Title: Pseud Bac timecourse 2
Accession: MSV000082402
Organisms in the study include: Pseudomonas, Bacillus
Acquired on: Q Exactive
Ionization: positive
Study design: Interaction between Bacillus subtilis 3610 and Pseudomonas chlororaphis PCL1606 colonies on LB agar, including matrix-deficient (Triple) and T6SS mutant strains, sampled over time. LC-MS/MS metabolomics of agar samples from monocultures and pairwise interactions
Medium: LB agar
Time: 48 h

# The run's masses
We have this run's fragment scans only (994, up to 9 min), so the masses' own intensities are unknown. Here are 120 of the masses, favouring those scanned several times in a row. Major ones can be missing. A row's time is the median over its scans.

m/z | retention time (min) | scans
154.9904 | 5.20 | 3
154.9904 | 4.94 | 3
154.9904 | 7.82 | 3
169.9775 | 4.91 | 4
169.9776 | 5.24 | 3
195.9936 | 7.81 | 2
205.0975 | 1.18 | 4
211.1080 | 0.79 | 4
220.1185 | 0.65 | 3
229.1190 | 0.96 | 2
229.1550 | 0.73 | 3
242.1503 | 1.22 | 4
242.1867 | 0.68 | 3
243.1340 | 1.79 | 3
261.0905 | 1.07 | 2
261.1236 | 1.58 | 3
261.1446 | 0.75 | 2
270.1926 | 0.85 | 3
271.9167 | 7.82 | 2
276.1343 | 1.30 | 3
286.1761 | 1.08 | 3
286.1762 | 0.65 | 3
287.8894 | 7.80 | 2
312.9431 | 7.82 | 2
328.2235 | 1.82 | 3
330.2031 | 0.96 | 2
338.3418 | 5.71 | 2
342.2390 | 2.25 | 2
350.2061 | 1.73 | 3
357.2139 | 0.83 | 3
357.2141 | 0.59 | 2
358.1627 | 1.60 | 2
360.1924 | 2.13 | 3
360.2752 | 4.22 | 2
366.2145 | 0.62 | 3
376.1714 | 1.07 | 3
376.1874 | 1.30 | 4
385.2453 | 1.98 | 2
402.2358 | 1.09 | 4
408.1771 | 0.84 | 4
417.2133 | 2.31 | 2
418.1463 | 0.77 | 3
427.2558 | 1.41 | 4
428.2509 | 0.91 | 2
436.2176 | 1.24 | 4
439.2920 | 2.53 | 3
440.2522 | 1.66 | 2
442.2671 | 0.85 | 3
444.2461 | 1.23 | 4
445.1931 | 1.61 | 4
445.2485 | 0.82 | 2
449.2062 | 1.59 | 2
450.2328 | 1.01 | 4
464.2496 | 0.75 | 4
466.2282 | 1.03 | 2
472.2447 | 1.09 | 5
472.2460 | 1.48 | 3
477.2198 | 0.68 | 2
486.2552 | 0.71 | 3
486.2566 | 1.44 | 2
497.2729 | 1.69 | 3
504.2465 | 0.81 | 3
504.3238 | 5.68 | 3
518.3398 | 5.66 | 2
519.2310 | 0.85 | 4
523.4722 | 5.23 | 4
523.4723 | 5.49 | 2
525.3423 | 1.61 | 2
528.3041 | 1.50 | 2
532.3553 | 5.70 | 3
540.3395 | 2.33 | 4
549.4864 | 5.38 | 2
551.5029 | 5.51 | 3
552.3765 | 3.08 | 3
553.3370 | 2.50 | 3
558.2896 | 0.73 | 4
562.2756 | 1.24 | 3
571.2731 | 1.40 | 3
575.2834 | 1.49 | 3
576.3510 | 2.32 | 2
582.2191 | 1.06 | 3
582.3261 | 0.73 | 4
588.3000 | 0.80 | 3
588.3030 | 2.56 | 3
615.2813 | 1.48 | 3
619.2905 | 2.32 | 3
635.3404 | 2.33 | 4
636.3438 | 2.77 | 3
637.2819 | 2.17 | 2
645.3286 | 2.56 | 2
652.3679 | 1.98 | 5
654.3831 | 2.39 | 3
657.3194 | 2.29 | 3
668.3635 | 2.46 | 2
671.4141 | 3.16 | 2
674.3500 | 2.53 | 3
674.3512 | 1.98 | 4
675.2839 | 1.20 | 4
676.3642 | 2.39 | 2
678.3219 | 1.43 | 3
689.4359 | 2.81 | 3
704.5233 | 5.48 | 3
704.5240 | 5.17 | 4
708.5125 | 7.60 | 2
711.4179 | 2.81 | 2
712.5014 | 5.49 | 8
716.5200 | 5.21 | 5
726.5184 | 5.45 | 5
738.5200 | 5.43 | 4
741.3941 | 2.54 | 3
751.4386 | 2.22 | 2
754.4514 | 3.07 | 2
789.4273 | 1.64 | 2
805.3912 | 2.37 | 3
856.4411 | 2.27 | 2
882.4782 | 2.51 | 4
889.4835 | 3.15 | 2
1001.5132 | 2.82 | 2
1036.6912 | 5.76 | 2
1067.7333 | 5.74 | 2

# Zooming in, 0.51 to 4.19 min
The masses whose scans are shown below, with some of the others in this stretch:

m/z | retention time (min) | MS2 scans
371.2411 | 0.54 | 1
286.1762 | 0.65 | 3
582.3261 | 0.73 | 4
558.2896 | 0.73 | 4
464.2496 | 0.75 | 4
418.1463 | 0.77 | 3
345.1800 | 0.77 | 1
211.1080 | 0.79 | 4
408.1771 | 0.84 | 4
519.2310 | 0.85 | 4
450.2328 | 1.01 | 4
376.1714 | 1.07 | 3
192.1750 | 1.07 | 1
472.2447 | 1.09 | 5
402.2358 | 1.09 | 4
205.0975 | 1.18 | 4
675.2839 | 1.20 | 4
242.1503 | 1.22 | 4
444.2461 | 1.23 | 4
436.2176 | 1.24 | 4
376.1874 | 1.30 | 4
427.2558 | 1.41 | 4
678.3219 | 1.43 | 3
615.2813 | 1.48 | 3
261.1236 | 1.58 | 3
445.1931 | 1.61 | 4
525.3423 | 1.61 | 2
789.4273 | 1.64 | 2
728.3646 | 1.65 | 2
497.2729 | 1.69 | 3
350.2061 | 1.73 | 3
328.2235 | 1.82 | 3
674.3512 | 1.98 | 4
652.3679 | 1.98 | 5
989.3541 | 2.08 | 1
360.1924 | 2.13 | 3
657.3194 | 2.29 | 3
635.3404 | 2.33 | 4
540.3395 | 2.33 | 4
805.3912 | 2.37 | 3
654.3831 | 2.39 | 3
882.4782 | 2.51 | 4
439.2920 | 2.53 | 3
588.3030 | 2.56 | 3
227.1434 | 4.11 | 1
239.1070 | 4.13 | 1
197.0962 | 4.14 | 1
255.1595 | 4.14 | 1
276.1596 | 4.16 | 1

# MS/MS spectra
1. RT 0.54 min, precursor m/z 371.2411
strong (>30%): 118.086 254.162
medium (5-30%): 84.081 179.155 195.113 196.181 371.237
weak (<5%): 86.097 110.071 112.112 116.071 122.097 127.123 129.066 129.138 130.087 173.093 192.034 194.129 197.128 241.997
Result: By mass alone: 118.086 C5H12NO2+, 84.081 C5H10N+.

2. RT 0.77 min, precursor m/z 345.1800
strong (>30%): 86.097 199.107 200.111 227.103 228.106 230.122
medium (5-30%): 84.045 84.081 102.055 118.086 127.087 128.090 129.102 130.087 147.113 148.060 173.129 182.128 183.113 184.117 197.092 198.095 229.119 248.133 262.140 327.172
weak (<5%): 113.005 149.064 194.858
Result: By mass alone: 173.129 C8H17N2O2+, 147.113 C6H15N2O2+, 130.087 C6H12NO2+, 129.102 C6H13N2O+, 127.087 C6H11N2O+, 118.086 C5H12NO2+, 102.055 C4H8NO2+, 86.097 C5H12N+, 84.081 C5H10N+, 84.045 C4H6NO+.

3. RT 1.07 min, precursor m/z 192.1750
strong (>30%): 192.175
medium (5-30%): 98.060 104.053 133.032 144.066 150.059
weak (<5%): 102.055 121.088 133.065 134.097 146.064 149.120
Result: Unassigned.

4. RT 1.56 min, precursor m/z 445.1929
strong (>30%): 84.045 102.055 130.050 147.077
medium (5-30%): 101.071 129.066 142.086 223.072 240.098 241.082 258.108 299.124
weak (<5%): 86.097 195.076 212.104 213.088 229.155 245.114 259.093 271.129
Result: Likely magnesium adduct ion: MgC16H36NO9Cl+.

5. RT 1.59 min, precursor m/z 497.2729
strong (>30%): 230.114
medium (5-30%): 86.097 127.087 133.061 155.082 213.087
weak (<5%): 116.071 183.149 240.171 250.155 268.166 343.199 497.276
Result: [M+H]+ of C22H36N6O7; a weak lead is CCC(C)C(NC(=O)C1CCCN1C(=O)CN)C(=O)N1CCCC1C(=O)NC(CC(N)=O)C(=O)O or something close to it. Class: Polypeptides.
Fragment ions: 86.097 C5H12N+; 127.087 C6H11N2O+; 133.061 C4H9N2O3+; 155.082 C7H11N2O2+; 213.087 C9H13N2O4+; 230.114 C9H16N3O4+; 497.276 C22H37N6O7+ (precursor)

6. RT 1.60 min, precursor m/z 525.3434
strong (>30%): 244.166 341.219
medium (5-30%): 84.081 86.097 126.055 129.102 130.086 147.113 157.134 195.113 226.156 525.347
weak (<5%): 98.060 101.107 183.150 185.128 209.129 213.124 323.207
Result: By mass alone: 157.134 C8H17N2O+, 147.113 C6H15N2O2+, 130.086 C6H12NO2+, 129.102 C6H13N2O+, 126.055 C6H8NO2+, 86.097 C5H12N+, 84.081 C5H10N+. Candidate ion formulas, none certain: C30H45N4O4+ 0.22.

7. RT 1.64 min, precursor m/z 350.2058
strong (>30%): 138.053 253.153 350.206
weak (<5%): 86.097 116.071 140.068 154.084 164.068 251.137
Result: C16H29N3NaO4+; most likely C16H29N3O4 as [M+Na]+. No structure assigned. Class: Carboxylic acids and derivatives.
Fragment ions: 86.097 C5H12N+; 138.053 C5H9NNaO2+; 140.068 C5H11NNaO2+; 154.084 C6H13NNaO2+; 164.068 C7H11NNaO2+; 253.153 C11H22N2NaO3+ (loss of C5H7NO); 350.206 C16H29N3NaO4+ (precursor)
Possible structures for C16H29N3O4 [M+Na]+ (probability): 0.22 Val-Leu-Pro, CC(C)CC(NC(=O)C(N)C(C)C)C(=O)N1CCCC1C(=O)O; 0.14 Val-Ile-Pro, CCC(C)C(NC(=O)C(N)C(C)C)C(=O)N1CCCC1C(=O)O; 0.64 none of these

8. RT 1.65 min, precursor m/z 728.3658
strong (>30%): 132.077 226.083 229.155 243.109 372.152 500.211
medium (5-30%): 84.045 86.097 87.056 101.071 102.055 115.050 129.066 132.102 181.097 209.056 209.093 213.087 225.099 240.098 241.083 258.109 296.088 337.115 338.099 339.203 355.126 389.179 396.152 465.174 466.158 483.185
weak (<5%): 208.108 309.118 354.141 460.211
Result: By mass alone: 132.102 C6H14NO2+, 129.066 C5H9N2O2+, 115.050 C4H7N2O2+, 102.055 C4H8NO2+, 101.071 C4H9N2O+, 87.056 C3H7N2O+, 86.097 C5H12N+, 84.045 C4H6NO+.

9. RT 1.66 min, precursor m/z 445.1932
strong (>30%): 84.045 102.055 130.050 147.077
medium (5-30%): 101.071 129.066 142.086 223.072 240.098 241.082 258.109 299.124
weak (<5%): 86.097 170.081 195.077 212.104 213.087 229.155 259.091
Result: Likely magnesium adduct ion: MgC16H36NO9Cl+.

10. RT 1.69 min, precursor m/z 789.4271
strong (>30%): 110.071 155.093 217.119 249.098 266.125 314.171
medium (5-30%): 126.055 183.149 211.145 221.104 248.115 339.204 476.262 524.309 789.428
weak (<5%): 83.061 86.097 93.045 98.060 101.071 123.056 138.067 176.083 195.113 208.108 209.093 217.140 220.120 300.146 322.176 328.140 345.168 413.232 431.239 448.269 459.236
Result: Tentative composition C36H57N10O10+.
Fragment ions: 86.097 C5H12N+; 110.071 C5H8N3+; 126.055 C6H8NO2+; 138.067 C6H8N3O+; 155.093 C6H11N4O+; 183.149 C10H19N2O+; 195.113 C10H15N2O2+; 211.145 C11H19N2O2+; 217.119 C9H17N2O4+; 221.104 C10H13N4O2+; 248.115 C11H14N5O2+; 249.098 C11H13N4O3+; 266.125 C11H16N5O3+; 314.171 C14H24N3O5+; 448.269 C25H38NO6+; 789.428 C36H57N10O10+ (precursor)
Possible structures for C36H56N10O10 [M+H]+ (probability): 0.08 CC(C)CC(NC(=O)C1CCCN1C(=O)C(CCC(N)=O)NC(=O)C(N)Cc1cnc[nH]1)C(=O)N1CCCC1C(=O)N1CCCC1C(=O)NC(C(=O)O)C(C)O (in silico); 0.03 CCC(C)C(NC(=O)C1CCCN1C(=O)C(CCC(N)=O)NC(=O)C(N)Cc1cnc[nH]1)C(=O)N1CCCC1C(=O)N1CCCC1C(=O)NC(C(=O)O)C(C)O (in silico); 0.89 none of these

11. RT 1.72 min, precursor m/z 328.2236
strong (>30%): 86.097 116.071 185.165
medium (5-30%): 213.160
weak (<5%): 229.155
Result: C16H30N3O4+; most likely C16H29N3O4 as [M+H]+. No structure assigned. Class: Carboxylic acids and derivatives.
Fragment ions: 86.097 C5H12N+; 116.071 C5H10NO2+; 185.165 C10H21N2O+; 213.160 C11H21N2O2+
Possible structures for C16H29N3O4 [M+H]+ (probability): 0.29 Val-Leu-Pro, CC(C)CC(NC(=O)C(N)C(C)C)C(=O)N1CCCC1C(=O)O; 0.14 Val-Ile-Pro, CCC(C)C(NC(=O)C(N)C(C)C)C(=O)N1CCCC1C(=O)O; 0.06 Ile-Val-Pro, CCC(C)C(N)C(=O)NC(C(=O)N1CCCC1C(=O)O)C(C)C; 0.05 Leu-Val-Pro, CC(C)CC(N)C(=O)NC(C(=O)N1CCCC1C(=O)O)C(C)C; 0.46 none of these

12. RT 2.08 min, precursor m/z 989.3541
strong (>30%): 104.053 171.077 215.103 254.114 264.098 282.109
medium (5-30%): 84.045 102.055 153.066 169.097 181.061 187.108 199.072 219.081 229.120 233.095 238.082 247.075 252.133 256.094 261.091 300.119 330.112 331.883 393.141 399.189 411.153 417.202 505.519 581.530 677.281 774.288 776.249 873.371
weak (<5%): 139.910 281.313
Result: By mass alone: 171.077 C7H11N2O3+, 169.097 C8H13N2O2+, 153.066 C7H9N2O2+, 102.055 C4H8NO2+, 84.045 C4H6NO+.

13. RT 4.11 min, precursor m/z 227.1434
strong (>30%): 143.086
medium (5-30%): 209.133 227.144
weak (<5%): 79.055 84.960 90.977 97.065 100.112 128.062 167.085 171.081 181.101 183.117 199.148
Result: Ion formula C16H19O+; adduct and structure open.
Fragment ions: 143.086 C11H11+ (loss of C5H8O); 167.085 C13H11+ (loss of C3H8O); 209.133 C16H17+ (loss of H2O); 227.144 C16H19O+ (precursor)

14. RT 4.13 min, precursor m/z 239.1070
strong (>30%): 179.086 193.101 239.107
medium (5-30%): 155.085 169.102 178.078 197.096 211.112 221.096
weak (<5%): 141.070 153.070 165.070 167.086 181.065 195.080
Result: Ion formula C16H15O2+; adduct and structure open.
Fragment ions: 155.085 C12H11+ (loss of C4H4O2); 167.086 C13H11+ (loss of C3H4O2); 169.102 C13H13+ (loss of C3H2O2); 178.078 C14H10+•; 179.086 C14H11+ (loss of C2H4O2); 193.101 C15H13+ (loss of CH2O2); 197.096 C14H13O+ (loss of C2H2O); 211.112 C15H15O+ (loss of CO); 221.096 C16H13O+ (loss of H2O); 239.107 C16H15O2+ (precursor)

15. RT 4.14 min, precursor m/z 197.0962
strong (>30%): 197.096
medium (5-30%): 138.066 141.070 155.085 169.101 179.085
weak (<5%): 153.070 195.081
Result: Ion formula C14H13O+; adduct and structure open.
Fragment ions: 141.070 C11H9+ (loss of C3H4O); 153.070 C12H9+ (loss of C2H4O); 155.085 C12H11+ (loss of C2H2O); 169.101 C13H13+ (loss of CO); 179.085 C14H11+ (loss of H2O); 197.096 C14H13O+ (precursor)

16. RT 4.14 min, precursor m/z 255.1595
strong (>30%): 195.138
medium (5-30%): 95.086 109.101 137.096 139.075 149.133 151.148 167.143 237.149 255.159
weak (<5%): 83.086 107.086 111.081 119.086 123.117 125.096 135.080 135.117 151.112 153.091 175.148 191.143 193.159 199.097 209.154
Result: Ion formula C14H23O4+; adduct and structure open.
Fragment ions: 95.086 C7H11+; 109.101 C8H13+; 137.096 C9H13O+; 139.075 C8H11O2+; 149.133 C11H17+; 151.148 C11H19+; 167.143 C11H19O+ (loss of C3H4O3); 191.143 C13H19O+ (loss of CH2O2 + H2O); 195.138 C12H19O2+ (loss of C2H4O2); 237.149 C14H21O3+ (loss of H2O); 255.159 C14H23O4+ (precursor)

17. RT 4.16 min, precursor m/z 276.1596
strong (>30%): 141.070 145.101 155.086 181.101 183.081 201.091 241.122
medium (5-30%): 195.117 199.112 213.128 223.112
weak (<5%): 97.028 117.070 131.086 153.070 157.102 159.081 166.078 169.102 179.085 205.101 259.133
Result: Ion formula C16H22NO3+; adduct and structure open.
Fragment ions: 97.028 C5H5O2+; 131.086 C10H11+; 141.070 C11H9+; 145.101 C11H13+; 155.086 C12H11+; 179.085 C14H11+; 181.101 C14H13+; 183.081 C13H11O+; 195.117 C15H15+; 199.112 C14H15O+ (loss of C2H7NO2); 201.091 C13H13O2+ (loss of C3H9NO); 213.128 C15H17O+ (loss of CH5NO2); 223.112 C16H15O+ (loss of 2 H2O + NH3); 241.122 C16H17O2+ (loss of H2O + NH3)

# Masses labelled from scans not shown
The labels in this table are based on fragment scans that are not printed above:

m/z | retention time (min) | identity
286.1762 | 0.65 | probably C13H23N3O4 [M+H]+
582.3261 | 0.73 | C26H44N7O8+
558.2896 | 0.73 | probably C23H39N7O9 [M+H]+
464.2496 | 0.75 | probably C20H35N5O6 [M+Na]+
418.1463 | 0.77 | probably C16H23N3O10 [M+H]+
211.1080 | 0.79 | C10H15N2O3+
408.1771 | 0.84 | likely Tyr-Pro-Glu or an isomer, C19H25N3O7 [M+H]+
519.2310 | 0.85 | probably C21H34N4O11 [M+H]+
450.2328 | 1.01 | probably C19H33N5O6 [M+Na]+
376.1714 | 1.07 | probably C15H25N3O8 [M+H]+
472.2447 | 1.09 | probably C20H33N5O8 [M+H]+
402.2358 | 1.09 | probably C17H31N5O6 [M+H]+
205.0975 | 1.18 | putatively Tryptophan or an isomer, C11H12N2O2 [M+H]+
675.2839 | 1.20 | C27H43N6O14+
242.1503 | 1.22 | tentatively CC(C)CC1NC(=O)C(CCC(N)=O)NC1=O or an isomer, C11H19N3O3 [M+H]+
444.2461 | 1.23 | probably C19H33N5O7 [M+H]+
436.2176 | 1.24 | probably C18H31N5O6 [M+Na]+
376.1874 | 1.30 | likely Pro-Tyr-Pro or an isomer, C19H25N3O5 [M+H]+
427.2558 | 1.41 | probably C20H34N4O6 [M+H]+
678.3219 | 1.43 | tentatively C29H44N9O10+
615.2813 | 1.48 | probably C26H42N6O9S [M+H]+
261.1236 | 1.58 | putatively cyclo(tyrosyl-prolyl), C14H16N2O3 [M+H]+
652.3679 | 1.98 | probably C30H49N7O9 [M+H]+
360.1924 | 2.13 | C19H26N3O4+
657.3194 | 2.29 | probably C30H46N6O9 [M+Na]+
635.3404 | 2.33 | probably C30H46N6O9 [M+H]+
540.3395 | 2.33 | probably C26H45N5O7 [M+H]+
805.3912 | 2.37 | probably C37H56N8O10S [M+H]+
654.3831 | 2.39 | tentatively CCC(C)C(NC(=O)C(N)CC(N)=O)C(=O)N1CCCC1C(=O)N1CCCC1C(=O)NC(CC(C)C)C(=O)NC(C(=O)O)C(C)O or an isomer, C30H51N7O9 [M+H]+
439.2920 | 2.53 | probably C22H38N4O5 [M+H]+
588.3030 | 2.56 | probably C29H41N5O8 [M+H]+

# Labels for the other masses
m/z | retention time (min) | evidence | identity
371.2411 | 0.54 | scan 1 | unknown
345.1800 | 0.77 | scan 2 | unknown
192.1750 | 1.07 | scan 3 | unknown
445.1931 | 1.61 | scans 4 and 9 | probably a magnesium adduct ion
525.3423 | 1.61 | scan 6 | unknown
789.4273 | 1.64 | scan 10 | tentatively C36H57N10O10+
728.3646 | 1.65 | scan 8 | unknown
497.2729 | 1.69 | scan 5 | tentatively CCC(C)C(NC(=O)C1CCCN1C(=O)CN)C(=O)N1CCCC1C(=O)NC(CC(N)=O)C(=O)O or an isomer, C22H36N6O7 [M+H]+
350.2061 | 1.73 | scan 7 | probably C16H29N3O4 [M+Na]+
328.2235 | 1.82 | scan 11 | probably C16H29N3O4 [M+H]+
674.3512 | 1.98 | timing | probably [M+Na]+ of the molecule that gives 652.3679 (C30H49N7O9)
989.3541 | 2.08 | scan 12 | unknown
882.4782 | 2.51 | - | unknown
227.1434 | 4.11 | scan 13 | C16H19O+
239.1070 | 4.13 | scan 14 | C16H15O2+
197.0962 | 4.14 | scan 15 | C14H13O+
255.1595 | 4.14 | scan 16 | C14H23O4+
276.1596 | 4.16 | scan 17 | C16H22NO3+

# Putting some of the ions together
- At 1.98 min, 2 masses probably come from one molecule, C30H49N7O9: 652.3679 [M+H]+ and 674.3512 [M+Na]+.